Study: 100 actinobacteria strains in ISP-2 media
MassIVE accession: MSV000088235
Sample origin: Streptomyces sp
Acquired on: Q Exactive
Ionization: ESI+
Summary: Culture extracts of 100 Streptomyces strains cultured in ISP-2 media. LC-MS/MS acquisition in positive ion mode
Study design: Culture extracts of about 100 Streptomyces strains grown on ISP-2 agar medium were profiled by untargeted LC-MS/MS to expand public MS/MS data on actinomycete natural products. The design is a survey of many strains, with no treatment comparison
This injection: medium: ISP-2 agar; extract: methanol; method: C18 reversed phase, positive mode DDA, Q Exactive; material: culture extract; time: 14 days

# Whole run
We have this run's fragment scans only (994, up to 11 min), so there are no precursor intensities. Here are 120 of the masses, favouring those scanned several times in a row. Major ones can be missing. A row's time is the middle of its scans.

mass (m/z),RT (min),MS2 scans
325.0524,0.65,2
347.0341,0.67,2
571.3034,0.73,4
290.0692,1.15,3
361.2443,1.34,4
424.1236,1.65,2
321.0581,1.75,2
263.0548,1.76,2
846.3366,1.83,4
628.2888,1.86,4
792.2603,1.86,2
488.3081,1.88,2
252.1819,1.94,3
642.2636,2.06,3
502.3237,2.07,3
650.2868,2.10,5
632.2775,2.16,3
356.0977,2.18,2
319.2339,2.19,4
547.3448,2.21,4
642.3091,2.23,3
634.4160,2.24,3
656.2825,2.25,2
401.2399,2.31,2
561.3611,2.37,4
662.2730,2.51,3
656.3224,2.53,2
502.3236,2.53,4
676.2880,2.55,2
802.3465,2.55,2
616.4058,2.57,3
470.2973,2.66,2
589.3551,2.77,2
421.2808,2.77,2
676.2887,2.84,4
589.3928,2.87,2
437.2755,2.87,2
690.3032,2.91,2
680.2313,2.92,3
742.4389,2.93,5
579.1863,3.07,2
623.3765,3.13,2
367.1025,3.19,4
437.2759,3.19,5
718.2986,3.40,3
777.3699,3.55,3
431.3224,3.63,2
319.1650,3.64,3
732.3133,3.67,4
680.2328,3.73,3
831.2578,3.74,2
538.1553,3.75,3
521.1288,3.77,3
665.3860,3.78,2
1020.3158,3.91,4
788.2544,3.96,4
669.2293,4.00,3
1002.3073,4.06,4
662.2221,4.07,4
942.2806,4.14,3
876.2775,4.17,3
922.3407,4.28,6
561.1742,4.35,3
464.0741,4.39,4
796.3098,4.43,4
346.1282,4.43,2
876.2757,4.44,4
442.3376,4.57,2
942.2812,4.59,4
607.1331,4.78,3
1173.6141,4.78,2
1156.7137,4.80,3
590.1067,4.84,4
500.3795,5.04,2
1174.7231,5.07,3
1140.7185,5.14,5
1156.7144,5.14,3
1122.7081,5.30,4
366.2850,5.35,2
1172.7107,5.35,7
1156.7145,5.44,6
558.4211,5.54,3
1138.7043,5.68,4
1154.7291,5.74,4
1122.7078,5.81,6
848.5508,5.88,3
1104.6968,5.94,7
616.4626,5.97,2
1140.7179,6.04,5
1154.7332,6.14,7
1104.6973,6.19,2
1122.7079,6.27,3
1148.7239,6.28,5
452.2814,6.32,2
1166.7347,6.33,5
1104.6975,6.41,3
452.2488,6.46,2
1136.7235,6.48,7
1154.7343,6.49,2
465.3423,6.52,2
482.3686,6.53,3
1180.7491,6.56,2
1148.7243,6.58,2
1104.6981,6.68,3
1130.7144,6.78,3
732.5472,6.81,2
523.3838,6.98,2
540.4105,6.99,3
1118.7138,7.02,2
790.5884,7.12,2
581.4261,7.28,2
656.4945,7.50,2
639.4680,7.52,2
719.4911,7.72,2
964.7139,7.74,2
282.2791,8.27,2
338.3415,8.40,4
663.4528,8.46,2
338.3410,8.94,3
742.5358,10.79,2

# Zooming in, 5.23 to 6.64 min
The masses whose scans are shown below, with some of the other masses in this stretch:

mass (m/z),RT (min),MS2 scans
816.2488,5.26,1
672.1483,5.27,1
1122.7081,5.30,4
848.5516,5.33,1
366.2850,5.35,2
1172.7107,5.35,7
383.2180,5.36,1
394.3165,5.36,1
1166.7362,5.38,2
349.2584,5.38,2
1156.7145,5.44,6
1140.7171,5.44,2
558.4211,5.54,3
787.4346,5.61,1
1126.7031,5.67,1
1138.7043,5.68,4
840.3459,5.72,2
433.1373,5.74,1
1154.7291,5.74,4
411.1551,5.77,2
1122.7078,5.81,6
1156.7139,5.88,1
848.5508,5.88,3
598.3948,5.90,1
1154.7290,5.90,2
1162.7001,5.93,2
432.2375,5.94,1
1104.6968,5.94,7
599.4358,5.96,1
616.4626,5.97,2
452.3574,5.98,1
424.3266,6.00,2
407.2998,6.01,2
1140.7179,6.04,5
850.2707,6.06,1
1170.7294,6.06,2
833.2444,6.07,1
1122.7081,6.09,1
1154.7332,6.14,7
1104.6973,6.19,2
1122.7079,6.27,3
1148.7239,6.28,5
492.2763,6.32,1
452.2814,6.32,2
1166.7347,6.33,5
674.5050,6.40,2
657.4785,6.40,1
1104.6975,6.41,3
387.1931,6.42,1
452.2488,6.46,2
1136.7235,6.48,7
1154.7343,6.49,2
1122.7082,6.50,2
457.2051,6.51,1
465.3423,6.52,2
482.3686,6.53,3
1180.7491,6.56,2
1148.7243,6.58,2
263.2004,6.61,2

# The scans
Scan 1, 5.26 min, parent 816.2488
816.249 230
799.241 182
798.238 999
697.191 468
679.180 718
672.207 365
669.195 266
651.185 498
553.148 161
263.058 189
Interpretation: Neutral losses: H2O to 798.238.

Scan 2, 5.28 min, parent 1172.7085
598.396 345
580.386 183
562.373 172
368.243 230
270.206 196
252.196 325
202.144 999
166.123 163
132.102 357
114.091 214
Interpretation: Tentative composition C57H103N3NaO20+. Another ion of the same compound would help confirm this. Estimated probability 0.51.

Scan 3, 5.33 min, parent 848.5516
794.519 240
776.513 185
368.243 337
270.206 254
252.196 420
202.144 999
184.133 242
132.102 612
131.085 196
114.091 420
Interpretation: Ion C47H78NO12+, likely [M+H]+ of C47H77NO12; structure open. Estimated probability 0.83.

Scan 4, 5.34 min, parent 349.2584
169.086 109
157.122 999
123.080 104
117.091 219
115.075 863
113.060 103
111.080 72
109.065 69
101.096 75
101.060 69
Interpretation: Ion formula C18H37O6+; adduct and structure open. Estimated probability 0.99.

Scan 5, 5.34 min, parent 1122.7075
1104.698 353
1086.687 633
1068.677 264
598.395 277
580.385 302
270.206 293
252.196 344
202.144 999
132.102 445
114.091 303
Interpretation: Peaks explained: 1104.698 C64H98NO14+, 1086.687 C64H96NO13+, 202.144 C10H20NO3+, 132.102 C6H14NO2+. Tentatively Linearmycin A, CC(=CC=CC=CC=CCCC=CC(C)C(O)C(C)C(O)C=CC=CC=CC=CC=CCC(O)C(C)C(=O)CC(O)CC(O)CC(O)C=CCC(O)CC(O)CC(O)CC(O)C=CCC(O)C=CCC(O)CC(O)CCCN)C(=O)O or a related isomer (C64H101NO16, [M+H-H2O]+). Estimated probability 0.50.
Structure candidates for C64H101NO16 [M+H-H2O]+, most likely first:
- Linearmycin A, CC(=CC=CC=CC=CCCC=CC(C)C(O)C(C)C(O)C=CC=CC=CC=CC=CCC(O)C(C)C(=O)CC(O)CC(O)CC(O)C=CCC(O)CC(O)CC(O)CC(O)C=CCC(O)C=CCC(O)CC(O)CCCN)C(=O)O (0.18)
- none of these (0.82)

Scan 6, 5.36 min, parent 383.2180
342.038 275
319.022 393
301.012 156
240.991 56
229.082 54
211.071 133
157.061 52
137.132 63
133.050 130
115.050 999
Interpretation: Likely JBIR-68, CC(C)=CCCC(C)=CCOCC1OC(N2CCC(=O)NC2=O)C(O)C1O (C19H30N2O6, [M+H]+). Estimated probability 0.72. Likely class: Pyrimidine nucleosides.
Structure candidates for C19H30N2O6 [M+H]+, most likely first:
- JBIR-68, CC(C)=CCCC(C)=CCOCC1OC(N2CCC(=O)NC2=O)C(O)C1O (0.72)
- none of these (0.28)

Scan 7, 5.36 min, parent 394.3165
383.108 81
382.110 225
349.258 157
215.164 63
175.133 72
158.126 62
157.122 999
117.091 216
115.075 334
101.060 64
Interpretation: Formula candidates: C20H44NO6+, score 0.46. Neutral losses: C2H7N to 349.258. Fragments with one fitting formula: 157.122 C9H17O2+, 117.091 C6H13O2+, 115.075 C6H11O2+, 101.060 C5H9O2+.

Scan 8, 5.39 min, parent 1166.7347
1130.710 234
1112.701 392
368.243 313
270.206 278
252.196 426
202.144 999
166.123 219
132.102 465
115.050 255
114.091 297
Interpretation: Fragment formulas: 202.144 C10H20NO3+, 132.102 C6H14NO2+. Tentatively Linearmycin B, CC(=CC=CC=CC=CC=CCCC=CC(C)C(O)C(C)C(O)C=CC=CC=CC=CC=CCC(O)C(C)C(=O)CC(O)CC(O)CC(O)C=CCC(O)CC(O)CC(O)CC(O)C=CCC(O)C=CCC(O)CC(O)CCCN)C(=O)O or a related isomer (C66H103NO16, [M+H]+). Estimated probability 0.51.
Structure candidates for C66H103NO16 [M+H]+, most likely first:
- Linearmycin B, CC(=CC=CC=CC=CC=CCCC=CC(C)C(O)C(C)C(O)C=CC=CC=CC=CC=CCC(O)C(C)C(=O)CC(O)CC(O)CC(O)C=CCC(O)CC(O)CC(O)CC(O)C=CCC(O)C=CCC(O)CC(O)CCCN)C(=O)O (0.20)
- none of these (0.80)

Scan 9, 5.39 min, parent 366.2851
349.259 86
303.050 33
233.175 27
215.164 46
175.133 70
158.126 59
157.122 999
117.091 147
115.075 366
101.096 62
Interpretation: Ion C18H40NO6+, likely [M+NH4]+ of C18H36O6; structure open. Estimated probability 0.99.
Structure candidates for C18H36O6 [M+NH4]+, most likely first:
- 1,5,9,13,17,21-hexaoxacyclotetracosane, C1COCCCOCCCOCCCOCCCOCCCOC1 (0.08)
- CC1COC(C)COC(C)COC(C)COC(C)COC(C)CO1 (0.08)
- none of these (0.84)

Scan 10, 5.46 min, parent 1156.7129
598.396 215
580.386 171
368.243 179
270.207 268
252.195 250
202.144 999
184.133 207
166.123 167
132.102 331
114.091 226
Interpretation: Fragments with one fitting formula: 132.102 C6H14NO2+, 114.091 C6H12NO+.

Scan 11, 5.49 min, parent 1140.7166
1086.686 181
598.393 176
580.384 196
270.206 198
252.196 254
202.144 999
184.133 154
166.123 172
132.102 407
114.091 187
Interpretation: Assigned product ions: 202.144 C10H20NO3+, 132.102 C6H14NO2+. Tentatively Linearmycin A, CC(=CC=CC=CC=CCCC=CC(C)C(O)C(C)C(O)C=CC=CC=CC=CC=CCC(O)C(C)C(=O)CC(O)CC(O)CC(O)C=CCC(O)CC(O)CC(O)CC(O)C=CCC(O)C=CCC(O)CC(O)CCCN)C(=O)O or a related isomer (C64H101NO16, [M+H]+). Estimated probability 0.51.
Structure candidates for C64H101NO16 [M+H]+, most likely first:
- Linearmycin A, CC(=CC=CC=CC=CCCC=CC(C)C(O)C(C)C(O)C=CC=CC=CC=CC=CCC(O)C(C)C(=O)CC(O)CC(O)CC(O)C=CCC(O)CC(O)CC(O)CC(O)C=CCC(O)C=CCC(O)CC(O)CCCN)C(=O)O (0.11)
- none of these (0.89)

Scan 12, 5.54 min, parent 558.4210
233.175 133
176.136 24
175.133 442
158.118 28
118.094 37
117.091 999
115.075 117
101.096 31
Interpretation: Assigned ions: 233.175 C12H25O4+, 175.133 C9H19O3+, 117.091 C6H13O2+. [M+NH4]+ of C27H56O10; best candidate, uncertain: PPG (9), CC(O)COC(C)COC(C)COC(C)COC(C)COC(C)COC(C)COC(C)COC(C)CO. Estimated probability 0.67. Likely class: Organooxygen compounds.
Structure candidates for C27H56O10 [M+NH4]+, most likely first:
- PPG (9), CC(O)COC(C)COC(C)COC(C)COC(C)COC(C)COC(C)COC(C)COC(C)CO (0.67)
- none of these (0.33)

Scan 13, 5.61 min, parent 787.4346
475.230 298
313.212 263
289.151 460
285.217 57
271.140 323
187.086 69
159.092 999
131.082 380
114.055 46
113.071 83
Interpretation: Ion C38H59N8O10+, likely [M+H]+ of C38H58N8O10; structure open. Estimated probability 0.88. Likely class: Carboxylic acids and derivatives.

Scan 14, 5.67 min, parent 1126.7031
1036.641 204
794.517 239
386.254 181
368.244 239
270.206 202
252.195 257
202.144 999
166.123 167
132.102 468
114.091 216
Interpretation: Fragments with one fitting formula: 132.102 C6H14NO2+, 114.091 C6H12NO+.

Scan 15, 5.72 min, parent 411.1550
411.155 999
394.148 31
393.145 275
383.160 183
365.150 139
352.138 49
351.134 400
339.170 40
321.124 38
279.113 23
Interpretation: Peaks explained: 393.145 C22H21N2O5+, 383.160 C21H23N2O5+, 351.134 C20H19N2O4+. Ion C22H23N2O6+, likely [M+H]+ of C22H22N2O6; structure open. Estimated probability 0.91.

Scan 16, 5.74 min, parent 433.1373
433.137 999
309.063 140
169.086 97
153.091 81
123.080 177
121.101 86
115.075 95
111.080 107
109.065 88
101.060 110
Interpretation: Appears at about the same time as scan 15, and the two masses fit one molecule, C22H22N2O6, as [M+H]+ there and [M+Na]+ here. So this ion is probably C22H22N2NaO6+.

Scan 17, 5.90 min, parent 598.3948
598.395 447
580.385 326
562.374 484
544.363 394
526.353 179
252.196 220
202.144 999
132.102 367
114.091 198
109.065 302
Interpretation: Ion formula C32H56NO9+; adduct and structure open. Estimated probability 0.99.

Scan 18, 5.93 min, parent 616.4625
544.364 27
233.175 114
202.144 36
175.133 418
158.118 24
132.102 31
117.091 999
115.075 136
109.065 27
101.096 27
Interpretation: Assigned product ions: 175.133 C9H19O3+, 117.091 C6H13O2+. PPG (10), CC(O)COC(C)COC(C)COC(C)COC(C)COC(C)COC(C)COC(C)COC(C)COC(C)CO or a close isomer (C30H62O11, [M+NH4]+). Estimated probability 0.92. Likely class: Organooxygen compounds.
Structure candidates for C30H62O11 [M+NH4]+, most likely first:
- PPG (10), CC(O)COC(C)COC(C)COC(C)COC(C)COC(C)COC(C)COC(C)COC(C)COC(C)CO (0.46)
- CC(O)COC(C)COC(C)COC(C)COC(C)COCC(C)OCC(C)OCC(C)OCC(C)OCC(C)O (0.10)
- none of these (0.44)

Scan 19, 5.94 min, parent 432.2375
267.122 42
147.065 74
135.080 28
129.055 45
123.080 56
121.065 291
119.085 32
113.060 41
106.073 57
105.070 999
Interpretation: Tentative composition C24H34NO6+. Estimated probability 0.66.
Structure candidates for C24H30O6 [M+NH4]+, most likely first:
- Cc1ccc(C2OC3COC(c4ccc(C(C)C)cc4)OC3C(C(O)CO)O2)cc1 (in silico) (0.09)
- CCc1ccc(C2OC3COC(c4ccc(CC)cc4)OC3C(C(O)CO)O2)cc1 (0.03)
- Cc1ccc(C2OCC3OC(c4ccc(C(C)C)cc4)OC(C(O)CO)C3O2)cc1 (in silico) (0.03)
- none of these (0.85)

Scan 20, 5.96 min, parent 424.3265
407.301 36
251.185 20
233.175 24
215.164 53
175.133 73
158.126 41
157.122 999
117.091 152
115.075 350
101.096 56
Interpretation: Peaks explained: 175.133 C9H19O3+, 157.122 C9H17O2+, 117.091 C6H13O2+, 115.075 C6H11O2+. Ion C21H46NO7+, likely [M+NH4]+ of C21H42O7; structure open. Estimated probability 0.99. Likely class: Organooxygen compounds.
Structure candidates for C21H42O7 [M+NH4]+, most likely first:
- C=CCOCC(C)OCC(C)OCC(C)OCC(C)OCC(C)OCC(C)O (0.46)
- none of these (0.54)

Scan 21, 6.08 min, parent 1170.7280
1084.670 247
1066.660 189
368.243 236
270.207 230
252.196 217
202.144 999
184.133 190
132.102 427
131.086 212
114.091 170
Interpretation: Fragments with one fitting formula: 132.102 C6H14NO2+, 131.086 C10H11+.

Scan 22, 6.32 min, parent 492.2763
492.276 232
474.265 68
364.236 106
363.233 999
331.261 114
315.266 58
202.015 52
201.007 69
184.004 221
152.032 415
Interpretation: Formula candidates: C25H43NNaO5S+, score 0.08. Neutral losses: C5H7NO3 to 363.233.

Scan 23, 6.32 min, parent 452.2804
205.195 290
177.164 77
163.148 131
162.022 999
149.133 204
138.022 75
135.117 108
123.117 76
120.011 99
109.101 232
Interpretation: Fragments: 205.195 C15H25+, 162.022 C5H8NO3S+, 109.101 C8H13+. [M+H]+ of C25H41NO4S; best candidate, uncertain: CC(=O)NC(CS(=O)CC=C(C)CCC=C(C)CCC=C(C)CCC=C(C)C)C(=O)O. Estimated probability 0.50.
Structure candidates for C25H41NO4S [M+H]+, most likely first:
- CC(=O)NC(CS(=O)CC=C(C)CCC=C(C)CCC=C(C)CCC=C(C)C)C(=O)O (0.50)
- none of these (0.50)

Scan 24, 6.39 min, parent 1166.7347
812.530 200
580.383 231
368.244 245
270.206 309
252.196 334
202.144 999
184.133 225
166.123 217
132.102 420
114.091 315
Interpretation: Peaks explained: 252.196 C15H26NO2+, 202.144 C10H20NO3+, 132.102 C6H14NO2+, 114.091 C6H12NO+. Tentatively Linearmycin B, CC(=CC=CC=CC=CC=CCCC=CC(C)C(O)C(C)C(O)C=CC=CC=CC=CC=CCC(O)C(C)C(=O)CC(O)CC(O)CC(O)C=CCC(O)CC(O)CC(O)CC(O)C=CCC(O)C=CCC(O)CC(O)CCCN)C(=O)O or a related isomer (C66H103NO16, [M+H]+). Estimated probability 0.51.
Structure candidates for C66H103NO16 [M+H]+, most likely first:
- Linearmycin B, CC(=CC=CC=CC=CC=CCCC=CC(C)C(O)C(C)C(O)C=CC=CC=CC=CC=CCC(O)C(C)C(=O)CC(O)CC(O)CC(O)C=CCC(O)CC(O)CC(O)CC(O)C=CCC(O)C=CCC(O)CC(O)CCCN)C(=O)O (0.29)
- none of these (0.71)

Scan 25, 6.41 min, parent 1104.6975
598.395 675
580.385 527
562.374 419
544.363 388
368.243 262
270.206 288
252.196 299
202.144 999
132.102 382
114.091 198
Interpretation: Tentative composition C64H98NO14+. Another ion of the same compound would help confirm this. Estimated probability 0.75.

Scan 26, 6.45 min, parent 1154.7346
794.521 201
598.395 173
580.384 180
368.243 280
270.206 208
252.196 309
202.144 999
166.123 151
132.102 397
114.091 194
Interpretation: Peaks explained: 794.521 C47H72NO9+, 368.243 C20H34NO5+, 270.206 C15H28NO3+, 252.196 C15H26NO2+, 202.144 C10H20NO3+, 132.102 C6H14NO2+. Tentative composition C65H104NO16+. Estimated probability 0.51.

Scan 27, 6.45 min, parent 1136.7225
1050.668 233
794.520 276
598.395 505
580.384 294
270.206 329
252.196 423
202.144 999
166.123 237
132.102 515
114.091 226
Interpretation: Fragments with one fitting formula: 166.123 C10H16NO+, 132.102 C6H14NO2+, 114.091 C6H12NO+.

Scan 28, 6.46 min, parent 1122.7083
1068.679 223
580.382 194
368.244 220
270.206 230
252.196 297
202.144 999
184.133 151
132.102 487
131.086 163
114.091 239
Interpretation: Tentatively Linearmycin A, CC(=CC=CC=CC=CCCC=CC(C)C(O)C(C)C(O)C=CC=CC=CC=CC=CCC(O)C(C)C(=O)CC(O)CC(O)CC(O)C=CCC(O)CC(O)CC(O)CC(O)C=CCC(O)C=CCC(O)CC(O)CCCN)C(=O)O or a related isomer (C64H101NO16, [M+H-H2O]+). Estimated probability 0.50.
Structure candidates for C64H101NO16 [M+H-H2O]+, most likely first:
- Linearmycin A, CC(=CC=CC=CC=CCCC=CC(C)C(O)C(C)C(O)C=CC=CC=CC=CC=CCC(O)C(C)C(=O)CC(O)CC(O)CC(O)C=CCC(O)CC(O)CC(O)CC(O)C=CCC(O)C=CCC(O)CC(O)CCCN)C(=O)O (0.18)
- none of these (0.82)

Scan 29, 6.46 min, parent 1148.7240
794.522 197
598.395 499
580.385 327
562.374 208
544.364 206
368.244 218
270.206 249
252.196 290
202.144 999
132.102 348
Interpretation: Elutes with scan 24, and together they fit one molecule, C66H103NO16, as [M+H]+ there and [M+H-H2O]+ here. Tentatively Linearmycin B, CC(=CC=CC=CC=CC=CCCC=CC(C)C(O)C(C)C(O)C=CC=CC=CC=CC=CCC(O)C(C)C(=O)CC(O)CC(O)CC(O)C=CCC(O)CC(O)CC(O)CC(O)C=CCC(O)C=CCC(O)CC(O)CCCN)C(=O)O or a related isomer (C66H103NO16, [M+H-H2O]+). Estimated probability 0.51.
Structure candidates for C66H103NO16 [M+H-H2O]+, most likely first:
- Linearmycin B, CC(=CC=CC=CC=CC=CCCC=CC(C)C(O)C(C)C(O)C=CC=CC=CC=CC=CCC(O)C(C)C(=O)CC(O)CC(O)CC(O)C=CCC(O)CC(O)CC(O)CC(O)C=CCC(O)C=CCC(O)CC(O)CCCN)C(=O)O (0.28)
- none of these (0.72)

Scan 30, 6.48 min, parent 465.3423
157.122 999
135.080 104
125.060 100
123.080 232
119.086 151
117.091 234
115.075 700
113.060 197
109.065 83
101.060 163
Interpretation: Ion C24H49O8+, likely [M+H]+ of C24H48O8; structure open. Estimated probability 0.82.

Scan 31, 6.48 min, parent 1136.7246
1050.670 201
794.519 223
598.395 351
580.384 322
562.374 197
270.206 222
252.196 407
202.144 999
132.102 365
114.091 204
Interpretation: Fragments with one fitting formula: 132.102 C6H14NO2+, 114.091 C6H12NO+.

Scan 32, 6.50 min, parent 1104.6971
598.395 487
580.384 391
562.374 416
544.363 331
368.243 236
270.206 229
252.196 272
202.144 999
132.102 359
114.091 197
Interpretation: Tentative composition C64H98NO14+. Another ion of the same compound would help confirm this. Estimated probability 0.75.

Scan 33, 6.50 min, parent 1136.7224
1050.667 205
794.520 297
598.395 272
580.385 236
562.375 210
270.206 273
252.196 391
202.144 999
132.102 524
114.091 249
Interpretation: Fragments with one fitting formula: 132.102 C6H14NO2+, 114.091 C6H12NO+.

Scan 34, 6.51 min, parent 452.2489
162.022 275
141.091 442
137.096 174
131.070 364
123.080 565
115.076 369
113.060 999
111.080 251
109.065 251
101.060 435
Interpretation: Tentative composition C20H38NO10+. Estimated probability 0.55.

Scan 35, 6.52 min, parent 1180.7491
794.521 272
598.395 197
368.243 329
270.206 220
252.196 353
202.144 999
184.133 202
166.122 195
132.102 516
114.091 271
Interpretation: Fragments with one fitting formula: 132.102 C6H14NO2+, 114.091 C6H12NO+.

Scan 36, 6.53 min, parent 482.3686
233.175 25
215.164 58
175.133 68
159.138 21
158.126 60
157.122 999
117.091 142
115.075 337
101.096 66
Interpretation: Ion C24H52NO8+, likely [M+NH4]+ of C24H48O8; structure open. Estimated probability 0.97. Likely class: Organooxygen compounds.
Structure candidates for C24H48O8 [M+NH4]+, most likely first:
- C=CCOCC(C)OCC(C)OCC(C)OCC(C)OCC(C)OCC(C)OCC(C)O (in silico) (0.17)
- none of these (0.83)

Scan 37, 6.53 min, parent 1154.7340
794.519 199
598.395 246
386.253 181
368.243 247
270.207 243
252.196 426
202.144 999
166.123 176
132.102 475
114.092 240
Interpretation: Assigned ions: 368.243 C20H34NO5+, 252.196 C15H26NO2+, 202.144 C10H20NO3+, 132.102 C6H14NO2+. Tentative composition C65H104NO16+. Estimated probability 0.51.

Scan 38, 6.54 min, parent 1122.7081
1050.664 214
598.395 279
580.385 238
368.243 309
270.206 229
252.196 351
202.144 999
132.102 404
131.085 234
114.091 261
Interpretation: Assigned ions: 368.243 C20H34NO5+, 252.196 C15H26NO2+, 202.144 C10H20NO3+, 132.102 C6H14NO2+, 131.085 C10H11+, 114.091 C6H12NO+. Tentatively Linearmycin A, CC(=CC=CC=CC=CCCC=CC(C)C(O)C(C)C(O)C=CC=CC=CC=CC=CCC(O)C(C)C(=O)CC(O)CC(O)CC(O)C=CCC(O)CC(O)CC(O)CC(O)C=CCC(O)C=CCC(O)CC(O)CCCN)C(=O)O or a related isomer (C64H101NO16, [M+H-H2O]+). Estimated probability 0.50.
Structure candidates for C64H101NO16 [M+H-H2O]+, most likely first:
- Linearmycin A, CC(=CC=CC=CC=CCCC=CC(C)C(O)C(C)C(O)C=CC=CC=CC=CC=CCC(O)C(C)C(=O)CC(O)CC(O)CC(O)C=CCC(O)CC(O)CC(O)CC(O)C=CCC(O)C=CCC(O)CC(O)CCCN)C(=O)O (0.18)
- none of these (0.82)

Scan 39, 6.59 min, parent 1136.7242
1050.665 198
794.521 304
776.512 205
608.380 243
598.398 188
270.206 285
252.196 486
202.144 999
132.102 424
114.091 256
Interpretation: Fragments with one fitting formula: 132.102 C6H14NO2+, 114.091 C6H12NO+.

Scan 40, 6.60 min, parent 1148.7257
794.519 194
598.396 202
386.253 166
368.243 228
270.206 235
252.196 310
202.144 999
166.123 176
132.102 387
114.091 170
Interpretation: Tentatively Linearmycin B, CC(=CC=CC=CC=CC=CCCC=CC(C)C(O)C(C)C(O)C=CC=CC=CC=CC=CCC(O)C(C)C(=O)CC(O)CC(O)CC(O)C=CCC(O)CC(O)CC(O)CC(O)C=CCC(O)C=CCC(O)CC(O)CCCN)C(=O)O or a related isomer (C66H103NO16, [M+H-H2O]+). Estimated probability 0.50.
Structure candidates for C66H103NO16 [M+H-H2O]+, most likely first:
- Linearmycin B, CC(=CC=CC=CC=CC=CCCC=CC(C)C(O)C(C)C(O)C=CC=CC=CC=CC=CCC(O)C(C)C(=O)CC(O)CC(O)CC(O)C=CCC(O)CC(O)CC(O)CC(O)C=CCC(O)C=CCC(O)CC(O)CCCN)C(=O)O (0.28)
- none of these (0.72)

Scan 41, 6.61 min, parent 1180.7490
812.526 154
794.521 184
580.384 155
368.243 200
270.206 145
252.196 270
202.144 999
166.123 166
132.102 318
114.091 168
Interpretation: Fragments with one fitting formula: 166.123 C10H16NO+, 132.102 C6H14NO2+, 114.091 C6H12NO+.

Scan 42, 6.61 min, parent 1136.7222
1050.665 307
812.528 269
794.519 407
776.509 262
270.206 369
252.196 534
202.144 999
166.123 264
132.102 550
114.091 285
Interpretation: Fragments with one fitting formula: 166.123 C10H16NO+, 132.102 C6H14NO2+, 114.091 C6H12NO+.

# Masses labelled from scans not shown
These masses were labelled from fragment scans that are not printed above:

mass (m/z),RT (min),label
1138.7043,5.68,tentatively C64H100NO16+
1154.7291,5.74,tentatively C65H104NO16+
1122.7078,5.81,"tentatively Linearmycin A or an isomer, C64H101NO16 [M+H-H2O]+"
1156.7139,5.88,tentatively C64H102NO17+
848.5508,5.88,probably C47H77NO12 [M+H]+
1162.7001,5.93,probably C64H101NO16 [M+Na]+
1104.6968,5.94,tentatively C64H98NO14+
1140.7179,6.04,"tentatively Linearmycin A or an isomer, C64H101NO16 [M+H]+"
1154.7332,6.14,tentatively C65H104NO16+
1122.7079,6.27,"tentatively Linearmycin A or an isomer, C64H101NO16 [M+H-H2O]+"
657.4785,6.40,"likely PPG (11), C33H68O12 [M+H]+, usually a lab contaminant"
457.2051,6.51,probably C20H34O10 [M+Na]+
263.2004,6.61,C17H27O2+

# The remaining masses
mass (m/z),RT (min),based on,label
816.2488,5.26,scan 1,unassigned
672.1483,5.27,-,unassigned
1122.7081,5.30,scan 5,"tentatively Linearmycin A or an isomer, C64H101NO16 [M+H-H2O]+"
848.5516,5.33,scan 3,probably C47H77NO12 [M+H]+
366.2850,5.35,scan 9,probably C18H36O6 [M+NH4]+
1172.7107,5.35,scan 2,tentatively C57H103N3NaO20+
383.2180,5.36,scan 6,"likely JBIR-68, C19H30N2O6 [M+H]+"
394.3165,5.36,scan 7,unassigned
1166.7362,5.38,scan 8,"tentatively Linearmycin B or an isomer, C66H103NO16 [M+H]+"
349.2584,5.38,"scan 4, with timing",probably [M+H]+ of the molecule that gives 366.2850 (C18H36O6)
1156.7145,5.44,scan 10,unassigned
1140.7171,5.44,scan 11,"tentatively Linearmycin A or an isomer, C64H101NO16 [M+H]+"
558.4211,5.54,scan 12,"tentatively PPG (9), C27H56O10 [M+NH4]+, usually a lab contaminant"
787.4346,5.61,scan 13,probably C38H58N8O10 [M+H]+
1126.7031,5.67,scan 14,unassigned
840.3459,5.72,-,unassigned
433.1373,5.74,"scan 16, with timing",probably [M+Na]+ of the molecule that gives 411.1551 (C22H22N2O6)
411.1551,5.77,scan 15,probably C22H22N2O6 [M+H]+
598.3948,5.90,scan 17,C32H56NO9+
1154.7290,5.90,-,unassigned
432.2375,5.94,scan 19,tentatively C24H34NO6+
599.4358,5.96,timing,"probably [M+H]+ of the molecule that gives 616.4626 (PPG (10) or an isomer), usually a lab contaminant"
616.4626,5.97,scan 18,"PPG (10) or an isomer, C30H62O11 [M+NH4]+, usually a lab contaminant"
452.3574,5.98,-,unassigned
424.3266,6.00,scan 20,probably C21H42O7 [M+NH4]+
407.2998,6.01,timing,probably [M+H]+ of the molecule that gives 424.3266 (C21H42O7)
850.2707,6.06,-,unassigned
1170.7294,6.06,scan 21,unassigned
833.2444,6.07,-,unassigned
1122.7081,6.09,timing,probably [M+H-H2O]+ of the molecule that gives 1140.7179 (tentatively Linearmycin A or an isomer)
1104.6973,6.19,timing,probably [M+H-2H2O]+ of the molecule that gives 1122.7079 (tentatively Linearmycin A or an isomer)
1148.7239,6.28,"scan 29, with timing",probably [M+H-H2O]+ of the molecule that gives 1166.7347 (tentatively Linearmycin B or an isomer)
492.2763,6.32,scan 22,unassigned
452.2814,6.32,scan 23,"tentatively CC(=O)NC(CS(=O)CC=C(C)CCC=C(C)CCC=C(C)CCC=C(C)C)C(=O)O, C25H41NO4S [M+H]+"
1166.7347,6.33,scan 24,"tentatively Linearmycin B or an isomer, C66H103NO16 [M+H]+"
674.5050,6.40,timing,"probably [M+NH4]+ of the molecule that gives 657.4785 (likely PPG (11)), usually a lab contaminant"
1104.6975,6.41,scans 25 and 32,tentatively C64H98NO14+
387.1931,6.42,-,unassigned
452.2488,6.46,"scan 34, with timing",probably [M+NH4]+ of the molecule that gives 457.2051 (C20H34O10)
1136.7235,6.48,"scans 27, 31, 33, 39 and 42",unassigned
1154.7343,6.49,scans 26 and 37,tentatively C65H104NO16+
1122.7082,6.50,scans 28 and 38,"tentatively Linearmycin A or an isomer, C64H101NO16 [M+H-H2O]+"
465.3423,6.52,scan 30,probably C24H48O8 [M+H]+
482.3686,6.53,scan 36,probably C24H48O8 [M+NH4]+
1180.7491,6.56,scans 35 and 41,unassigned
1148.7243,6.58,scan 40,"tentatively Linearmycin B or an isomer, C66H103NO16 [M+H-H2O]+"

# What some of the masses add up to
- At 5.35 min, 2 masses probably come from one molecule, C18H36O6: 366.2850 [M+NH4]+ and 349.2584 [M+H]+.
- At 5.77 min, 2 masses probably come from one molecule, C22H22N2O6: 411.1551 [M+H]+ and 433.1373 [M+Na]+.
- At 5.97 min, 2 masses probably come from one molecule, PPG (10) or an isomer (C30H62O11), usually a lab contaminant: 616.4626 [M+NH4]+ and 599.4358 [M+H]+.
- At 6.00 min, 2 masses probably come from one molecule, C21H42O7: 424.3266 [M+NH4]+ and 407.2998 [M+H]+.
- At 6.04 min, 2 masses probably come from one molecule, tentatively Linearmycin A or an isomer (C64H101NO16): 1140.7179 [M+H]+ and 1122.7081 [M+H-H2O]+.
- At 6.27 min, 2 masses probably come from one molecule, tentatively Linearmycin A or an isomer (C64H101NO16): 1122.7079 [M+H-H2O]+ and 1104.6973 [M+H-2H2O]+.
- At 6.33 min, 2 masses probably come from one molecule, tentatively Linearmycin B or an isomer (C66H103NO16): 1166.7347 [M+H]+ and 1148.7239 [M+H-H2O]+.
- At 6.40 min, 2 masses probably come from one molecule, likely PPG (11) (C33H68O12), usually a lab contaminant: 657.4785 [M+H]+ and 674.5050 [M+NH4]+.
- At 6.51 min, 2 masses probably come from one molecule, C20H34O10: 457.2051 [M+Na]+ and 452.2488 [M+NH4]+.